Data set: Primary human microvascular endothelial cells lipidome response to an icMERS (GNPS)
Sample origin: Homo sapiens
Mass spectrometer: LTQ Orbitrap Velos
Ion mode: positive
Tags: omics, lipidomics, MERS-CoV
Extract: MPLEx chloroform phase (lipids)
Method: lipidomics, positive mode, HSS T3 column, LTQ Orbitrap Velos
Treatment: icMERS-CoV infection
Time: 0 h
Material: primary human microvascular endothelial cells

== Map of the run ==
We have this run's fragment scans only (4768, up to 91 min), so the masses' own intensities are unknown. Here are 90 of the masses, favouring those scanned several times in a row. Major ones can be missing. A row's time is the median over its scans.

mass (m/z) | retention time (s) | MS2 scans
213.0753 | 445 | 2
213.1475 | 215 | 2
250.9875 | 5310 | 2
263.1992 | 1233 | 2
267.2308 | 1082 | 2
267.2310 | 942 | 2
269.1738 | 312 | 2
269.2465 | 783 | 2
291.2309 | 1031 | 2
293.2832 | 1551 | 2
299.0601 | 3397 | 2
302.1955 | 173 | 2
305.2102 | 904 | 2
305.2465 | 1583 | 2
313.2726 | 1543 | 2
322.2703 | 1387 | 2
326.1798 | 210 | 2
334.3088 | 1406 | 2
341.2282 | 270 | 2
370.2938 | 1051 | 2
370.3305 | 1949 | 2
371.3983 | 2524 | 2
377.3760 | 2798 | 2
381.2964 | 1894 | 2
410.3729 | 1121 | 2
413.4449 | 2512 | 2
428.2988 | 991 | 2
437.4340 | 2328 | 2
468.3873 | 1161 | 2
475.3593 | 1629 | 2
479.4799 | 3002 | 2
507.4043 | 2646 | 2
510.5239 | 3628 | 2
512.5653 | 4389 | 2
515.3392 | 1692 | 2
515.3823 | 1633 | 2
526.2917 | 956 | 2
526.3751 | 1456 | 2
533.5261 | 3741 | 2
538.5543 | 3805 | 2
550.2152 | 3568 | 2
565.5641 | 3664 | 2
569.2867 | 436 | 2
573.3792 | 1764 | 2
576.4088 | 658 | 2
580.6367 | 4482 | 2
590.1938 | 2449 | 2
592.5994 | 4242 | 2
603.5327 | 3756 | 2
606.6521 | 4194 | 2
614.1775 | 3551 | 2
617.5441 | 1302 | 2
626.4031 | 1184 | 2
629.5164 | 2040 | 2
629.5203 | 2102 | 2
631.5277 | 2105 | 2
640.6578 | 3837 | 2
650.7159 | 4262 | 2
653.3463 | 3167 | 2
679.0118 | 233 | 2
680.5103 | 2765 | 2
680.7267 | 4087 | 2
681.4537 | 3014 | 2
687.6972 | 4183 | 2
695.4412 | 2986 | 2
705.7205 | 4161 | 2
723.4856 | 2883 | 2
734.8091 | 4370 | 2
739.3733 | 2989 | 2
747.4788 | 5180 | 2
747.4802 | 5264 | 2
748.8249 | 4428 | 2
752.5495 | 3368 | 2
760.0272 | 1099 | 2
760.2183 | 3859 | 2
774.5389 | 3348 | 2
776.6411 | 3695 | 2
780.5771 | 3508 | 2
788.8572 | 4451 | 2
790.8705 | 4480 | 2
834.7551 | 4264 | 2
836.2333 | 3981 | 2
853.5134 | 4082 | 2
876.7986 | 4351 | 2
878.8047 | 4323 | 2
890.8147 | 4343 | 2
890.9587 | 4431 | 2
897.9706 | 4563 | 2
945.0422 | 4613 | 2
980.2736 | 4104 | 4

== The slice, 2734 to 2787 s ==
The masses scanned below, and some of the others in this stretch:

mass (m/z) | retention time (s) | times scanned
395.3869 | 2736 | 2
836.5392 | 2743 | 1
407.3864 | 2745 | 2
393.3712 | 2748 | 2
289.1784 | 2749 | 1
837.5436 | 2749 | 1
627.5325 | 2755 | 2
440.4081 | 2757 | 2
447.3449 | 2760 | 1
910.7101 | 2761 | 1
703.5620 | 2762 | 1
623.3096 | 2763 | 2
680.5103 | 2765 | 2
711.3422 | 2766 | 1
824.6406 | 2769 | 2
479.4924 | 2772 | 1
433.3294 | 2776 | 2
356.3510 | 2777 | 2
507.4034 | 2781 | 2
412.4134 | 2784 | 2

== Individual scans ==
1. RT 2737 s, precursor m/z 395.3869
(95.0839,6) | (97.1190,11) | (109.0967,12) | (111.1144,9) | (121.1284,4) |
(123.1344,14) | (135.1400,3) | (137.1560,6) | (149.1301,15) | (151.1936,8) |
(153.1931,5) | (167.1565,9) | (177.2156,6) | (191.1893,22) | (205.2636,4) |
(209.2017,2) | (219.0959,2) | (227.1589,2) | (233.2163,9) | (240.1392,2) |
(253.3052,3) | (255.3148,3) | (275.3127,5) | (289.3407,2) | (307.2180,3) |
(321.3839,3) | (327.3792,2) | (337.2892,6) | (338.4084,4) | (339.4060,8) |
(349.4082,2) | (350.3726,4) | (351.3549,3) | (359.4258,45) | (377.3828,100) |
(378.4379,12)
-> Ion formula C26H51O2+; adduct and structure open. A better scan would help confirm this. Some main peaks are unassigned, so the spectrum may be mixed.

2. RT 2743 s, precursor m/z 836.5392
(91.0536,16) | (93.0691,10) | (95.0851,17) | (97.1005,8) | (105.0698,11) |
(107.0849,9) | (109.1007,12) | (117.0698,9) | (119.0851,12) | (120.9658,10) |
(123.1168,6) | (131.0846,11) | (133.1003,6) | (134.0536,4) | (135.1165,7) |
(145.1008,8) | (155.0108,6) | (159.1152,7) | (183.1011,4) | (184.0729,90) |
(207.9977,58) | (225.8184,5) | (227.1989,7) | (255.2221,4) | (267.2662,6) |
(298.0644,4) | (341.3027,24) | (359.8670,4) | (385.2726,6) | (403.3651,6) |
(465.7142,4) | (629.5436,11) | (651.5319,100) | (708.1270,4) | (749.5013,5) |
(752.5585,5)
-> Level 3: PS 40:6 | C46H78NO10P | [M+H]+.
Peak assignments:
  752.5585 C43H79NO7P+ (loss of C3O3)
  385.2726 C25H37O3+
  183.1011 C10H15O3+
  155.0108 C3H8O5P+
  145.1008 C11H13+
  135.1165 C10H15+
  133.1003 C10H13+
  131.0846 C10H11+
  123.1168 C9H15+
  119.0851 C9H11+
  117.0698 C9H9+
  109.1007 C8H13+
  107.0849 C8H11+
  105.0698 C8H9+
  97.1005 C7H13+
  95.0851 C7H11+
  93.0691 C7H9+
  91.0536 C7H7+

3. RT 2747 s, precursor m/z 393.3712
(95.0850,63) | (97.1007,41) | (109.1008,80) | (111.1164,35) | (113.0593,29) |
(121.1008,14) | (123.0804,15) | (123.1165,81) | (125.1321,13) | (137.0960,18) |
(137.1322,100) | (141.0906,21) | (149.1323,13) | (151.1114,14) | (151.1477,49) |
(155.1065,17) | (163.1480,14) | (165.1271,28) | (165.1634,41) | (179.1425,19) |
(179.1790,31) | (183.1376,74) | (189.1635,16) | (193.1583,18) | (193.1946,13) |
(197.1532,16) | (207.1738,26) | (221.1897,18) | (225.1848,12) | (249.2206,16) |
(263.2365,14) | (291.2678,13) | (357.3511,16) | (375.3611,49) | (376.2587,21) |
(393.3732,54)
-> Tentative composition C26H49O2+.
Peak assignments:
  393.3732 C26H49O2+ (precursor)
  375.3611 C26H47O+ (loss of H2O)
  357.3511 C26H45+ (loss of 2 H2O)
  291.2678 C20H35O+ (loss of C6H14O)
  263.2365 C18H31O+ (loss of C8H18O)
  249.2206 C17H29O+ (loss of C9H20O)
  225.1848 C14H25O2+ (loss of C12H24)
  221.1897 C15H25O+ (loss of C11H24O)
  207.1738 C14H23O+ (loss of C12H26O)
  197.1532 C12H21O2+ (loss of C14H28)
  193.1946 C14H25+
  193.1583 C13H21O+
  189.1635 C14H21+
  183.1376 C11H19O2+
  179.1790 C13H23+
  179.1425 C12H19O+
  165.1634 C12H21+
  165.1271 C11H17O+
  163.1480 C12H19+
  155.1065 C9H15O2+
  151.1477 C11H19+
  151.1114 C10H15O+
  149.1323 C11H17+
  141.0906 C8H13O2+
  137.1322 C10H17+
  137.0960 C9H13O+
  125.1321 C9H17+
  123.1165 C9H15+
  123.0804 C8H11O+
  121.1008 C9H13+
  113.0593 C6H9O2+
  111.1164 C8H15+
  109.1008 C8H13+
  97.1007 C7H13+
  95.0850 C7H11+

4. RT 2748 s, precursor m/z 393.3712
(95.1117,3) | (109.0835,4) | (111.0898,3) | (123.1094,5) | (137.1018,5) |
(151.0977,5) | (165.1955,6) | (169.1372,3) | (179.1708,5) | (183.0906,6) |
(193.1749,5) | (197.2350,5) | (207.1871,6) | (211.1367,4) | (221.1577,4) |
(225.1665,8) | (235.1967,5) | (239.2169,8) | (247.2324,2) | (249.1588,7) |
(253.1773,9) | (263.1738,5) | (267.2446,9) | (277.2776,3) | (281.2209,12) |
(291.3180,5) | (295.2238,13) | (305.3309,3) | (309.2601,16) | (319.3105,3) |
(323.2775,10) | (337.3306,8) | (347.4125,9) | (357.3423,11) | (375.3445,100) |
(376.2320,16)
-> Tentative composition C26H49O2+. A better scan would help confirm this. Some main peaks are unassigned, so the spectrum may be mixed.

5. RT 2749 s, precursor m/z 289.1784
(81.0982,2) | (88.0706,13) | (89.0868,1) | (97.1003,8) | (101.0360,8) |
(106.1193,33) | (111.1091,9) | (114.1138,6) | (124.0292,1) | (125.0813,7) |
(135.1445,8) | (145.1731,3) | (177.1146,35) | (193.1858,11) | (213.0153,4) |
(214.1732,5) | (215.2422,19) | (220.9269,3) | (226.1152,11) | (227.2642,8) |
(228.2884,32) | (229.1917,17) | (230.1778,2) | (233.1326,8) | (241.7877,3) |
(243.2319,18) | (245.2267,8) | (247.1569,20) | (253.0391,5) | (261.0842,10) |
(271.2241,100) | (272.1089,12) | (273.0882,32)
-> Tentative composition C18H25O3+. A better scan would help confirm this. Some main peaks are unassigned, so the spectrum may be mixed.

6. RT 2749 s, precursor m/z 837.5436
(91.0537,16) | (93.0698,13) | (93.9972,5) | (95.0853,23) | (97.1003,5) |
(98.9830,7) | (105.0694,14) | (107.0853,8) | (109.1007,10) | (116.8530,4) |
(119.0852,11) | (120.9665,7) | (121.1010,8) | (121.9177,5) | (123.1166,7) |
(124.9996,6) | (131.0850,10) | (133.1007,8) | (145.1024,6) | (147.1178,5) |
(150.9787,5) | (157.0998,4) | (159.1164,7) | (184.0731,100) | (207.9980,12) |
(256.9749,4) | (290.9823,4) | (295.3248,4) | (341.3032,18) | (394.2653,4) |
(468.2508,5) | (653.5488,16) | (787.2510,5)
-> A weak lead: PS 40:6, C46H78NO10P, [M+H]+. What was isolated is the M+1 isotope of that ion.

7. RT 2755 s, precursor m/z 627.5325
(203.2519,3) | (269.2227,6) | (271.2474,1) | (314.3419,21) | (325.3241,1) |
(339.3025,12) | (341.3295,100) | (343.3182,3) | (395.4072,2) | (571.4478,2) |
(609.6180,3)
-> Tentative composition C41H71O4+. Some main peaks are unassigned, so the spectrum may be mixed.

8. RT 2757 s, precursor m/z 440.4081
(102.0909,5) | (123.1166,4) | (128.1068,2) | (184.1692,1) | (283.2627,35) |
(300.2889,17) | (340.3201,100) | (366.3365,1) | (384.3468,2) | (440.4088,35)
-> C27H54NO3+; most likely C27H53NO3 as [M+H]+. No structure assigned. Likely class: Fatty Acyls.
Peak assignments:
  440.4088 C27H54NO3+ (precursor)
  340.3201 C21H42NO2+ (loss of C6H12O)
  300.2889 C18H38NO2+ (loss of C9H16O)
  283.2627 C18H35O2+ (loss of C9H19NO)
  123.1166 C9H15+
  102.0909 C5H12NO+
Structure candidates for C27H53NO3 [M+H]+, most likely first:
  CCCCCCCCCCCCCCCC(=O)OCCN1C(C)(C)CC(O)CC1(C)C (in silico), p=20%
  something else, p=80%

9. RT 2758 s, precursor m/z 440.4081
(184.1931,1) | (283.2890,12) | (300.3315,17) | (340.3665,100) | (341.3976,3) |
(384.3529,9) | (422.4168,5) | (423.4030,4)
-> Ion formula C27H54NO3+; adduct and structure open. A better scan would help confirm this. Some main peaks are unassigned, so the spectrum may be mixed.

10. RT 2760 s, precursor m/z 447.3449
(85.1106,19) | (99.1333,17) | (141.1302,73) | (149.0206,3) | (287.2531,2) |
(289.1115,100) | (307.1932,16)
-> C28H47O4+; most likely C28H46O4 as [M+H]+. No structure assigned. Some main peaks are unassigned, so the spectrum may be mixed.

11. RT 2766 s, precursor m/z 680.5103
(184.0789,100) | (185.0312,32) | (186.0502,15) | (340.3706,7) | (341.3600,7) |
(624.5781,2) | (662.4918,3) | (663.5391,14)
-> Tentative composition C36H73NO8P+. What was isolated is the M+2 isotope of that ion.

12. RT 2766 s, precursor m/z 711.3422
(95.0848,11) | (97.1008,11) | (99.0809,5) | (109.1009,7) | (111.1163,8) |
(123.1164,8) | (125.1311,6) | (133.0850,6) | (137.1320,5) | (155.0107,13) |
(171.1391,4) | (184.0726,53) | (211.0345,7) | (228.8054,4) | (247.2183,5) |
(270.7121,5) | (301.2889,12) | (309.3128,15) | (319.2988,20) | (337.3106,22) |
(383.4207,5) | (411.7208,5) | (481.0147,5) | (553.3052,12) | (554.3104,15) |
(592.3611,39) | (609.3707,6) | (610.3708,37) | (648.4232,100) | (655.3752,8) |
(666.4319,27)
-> By mass alone: 137.1320 C10H17+, 123.1164 C9H15+, 111.1163 C8H15+, 109.1009 C8H13+, 97.1008 C7H13+, 95.0848 C7H11+.

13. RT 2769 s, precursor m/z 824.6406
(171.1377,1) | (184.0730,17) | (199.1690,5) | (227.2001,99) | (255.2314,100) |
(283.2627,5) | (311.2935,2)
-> C44H90NO12+; most likely C44H86O12 as [M+NH4]+. No structure assigned. Likely class: Glycerolipids.
Peak assignments:
  283.2627 C18H35O2+
  255.2314 C16H31O2+
  227.2001 C14H27O2+
  199.1690 C12H23O2+
Structure candidates for C44H86O12 [M+NH4]+, most likely first:
  CCCCCCCCCCCCCC(=O)OCCOCCOCCOCCOCCOCCOCCOCCOCCOC(=O)CCCCCCCCCCC (in silico), p=21%
  something else, p=79%

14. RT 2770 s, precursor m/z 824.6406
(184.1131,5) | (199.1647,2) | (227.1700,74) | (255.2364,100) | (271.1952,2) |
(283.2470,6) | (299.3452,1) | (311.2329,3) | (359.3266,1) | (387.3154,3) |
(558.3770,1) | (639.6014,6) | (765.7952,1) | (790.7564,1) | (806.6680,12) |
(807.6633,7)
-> Ion formula C44H90NO12+; adduct and structure open. A better scan would help confirm this. Some main peaks are unassigned, so the spectrum may be mixed.

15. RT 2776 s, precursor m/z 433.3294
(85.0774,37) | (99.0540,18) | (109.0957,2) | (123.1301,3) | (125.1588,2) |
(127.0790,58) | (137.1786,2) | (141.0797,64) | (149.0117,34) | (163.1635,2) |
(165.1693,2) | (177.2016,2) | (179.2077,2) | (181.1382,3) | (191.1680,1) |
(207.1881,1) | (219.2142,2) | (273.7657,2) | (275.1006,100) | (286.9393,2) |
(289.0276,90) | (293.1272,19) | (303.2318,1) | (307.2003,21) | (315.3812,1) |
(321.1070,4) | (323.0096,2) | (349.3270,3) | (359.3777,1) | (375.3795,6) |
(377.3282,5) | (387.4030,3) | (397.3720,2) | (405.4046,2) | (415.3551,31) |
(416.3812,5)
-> Ion formula C27H45O4+; adduct and structure open. A better scan would help confirm this. Some main peaks are unassigned, so the spectrum may be mixed.

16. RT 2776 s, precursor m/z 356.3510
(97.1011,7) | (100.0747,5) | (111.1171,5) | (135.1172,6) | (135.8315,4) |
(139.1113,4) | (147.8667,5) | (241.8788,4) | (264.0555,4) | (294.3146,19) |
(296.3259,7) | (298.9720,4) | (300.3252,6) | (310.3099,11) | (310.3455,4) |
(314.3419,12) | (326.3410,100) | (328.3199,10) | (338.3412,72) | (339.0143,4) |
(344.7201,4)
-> C22H46NO2+; most likely C22H45NO2 as [M+H]+. No structure assigned.
Peak assignments:
  338.3412 C22H44NO+ (loss of H2O)
  328.3199 C20H42NO2+ (loss of C2H4)
  326.3410 C21H44NO+ (loss of CH2O)
  314.3419 C20H44NO+ (loss of C2H2O)
  310.3455 C21H44N+ (loss of CH2O2)
  310.3099 C20H40NO+ (loss of C2H6O)
  300.3252 C19H42NO+ (loss of C3H4O)
  294.3146 C20H40N+ (loss of C2H6O2)
  139.1113 C9H15O+
  135.1172 C10H15+
  111.1171 C8H15+
  100.0747 C5H10NO+
  97.1011 C7H13+
Structure candidates for C22H45NO2 [M+H]+, most likely first:
  n-oleyldiethanolamine, CCCCCCCCC=CCCCCCCCCN(CCO)CCO, p=12%
  something else, p=88%

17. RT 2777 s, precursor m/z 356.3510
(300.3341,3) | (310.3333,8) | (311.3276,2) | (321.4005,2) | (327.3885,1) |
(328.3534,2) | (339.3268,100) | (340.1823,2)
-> Ion formula C22H46NO2+; adduct and structure open.

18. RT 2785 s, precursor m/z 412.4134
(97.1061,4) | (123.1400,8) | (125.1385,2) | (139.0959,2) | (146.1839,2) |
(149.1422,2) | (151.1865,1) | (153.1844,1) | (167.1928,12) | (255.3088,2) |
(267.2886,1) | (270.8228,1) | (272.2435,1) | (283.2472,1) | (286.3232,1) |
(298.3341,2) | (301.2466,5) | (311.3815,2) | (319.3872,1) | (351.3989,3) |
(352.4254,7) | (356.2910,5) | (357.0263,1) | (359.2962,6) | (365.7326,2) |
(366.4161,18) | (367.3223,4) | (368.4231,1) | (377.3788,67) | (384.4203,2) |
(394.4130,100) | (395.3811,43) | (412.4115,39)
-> Tentative composition C26H54NO2+.

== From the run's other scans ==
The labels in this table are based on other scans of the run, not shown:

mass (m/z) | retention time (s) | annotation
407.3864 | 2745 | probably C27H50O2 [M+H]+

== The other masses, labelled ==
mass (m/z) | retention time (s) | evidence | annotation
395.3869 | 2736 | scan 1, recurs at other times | probably C26H51O2+ (the spectrum may be mixed) (perhaps background, or a peak's tail)
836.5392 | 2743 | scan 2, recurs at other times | PS 40:6, C46H78NO10P [M+H]+ (perhaps background, or a peak's tail)
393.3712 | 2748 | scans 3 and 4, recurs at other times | tentatively C26H49O2+ (perhaps background, or a peak's tail)
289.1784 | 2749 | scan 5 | tentatively C18H25O3+ (the spectrum may be mixed)
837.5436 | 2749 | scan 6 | perhaps an isotope peak of C46H79NO10P+
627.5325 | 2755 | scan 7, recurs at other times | tentatively C41H71O4+ (the spectrum may be mixed) (perhaps background, or a peak's tail)
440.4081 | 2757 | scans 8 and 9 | probably C27H53NO3 [M+H]+
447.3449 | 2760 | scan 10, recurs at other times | probably C28H46O4 [M+H]+ (the spectrum may be mixed) (perhaps background, or a peak's tail)
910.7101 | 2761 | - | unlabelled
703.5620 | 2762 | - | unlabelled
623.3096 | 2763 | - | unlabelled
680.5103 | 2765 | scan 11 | perhaps an isotope peak of C36H73NO8P+
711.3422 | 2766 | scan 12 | unlabelled
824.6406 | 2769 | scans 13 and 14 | probably C44H86O12 [M+NH4]+
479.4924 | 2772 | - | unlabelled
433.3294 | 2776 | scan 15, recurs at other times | probably C27H45O4+ (the spectrum may be mixed) (perhaps background, or a peak's tail)
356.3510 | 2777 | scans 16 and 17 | probably C22H45NO2 [M+H]+
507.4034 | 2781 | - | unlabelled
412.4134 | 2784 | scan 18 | tentatively C26H54NO2+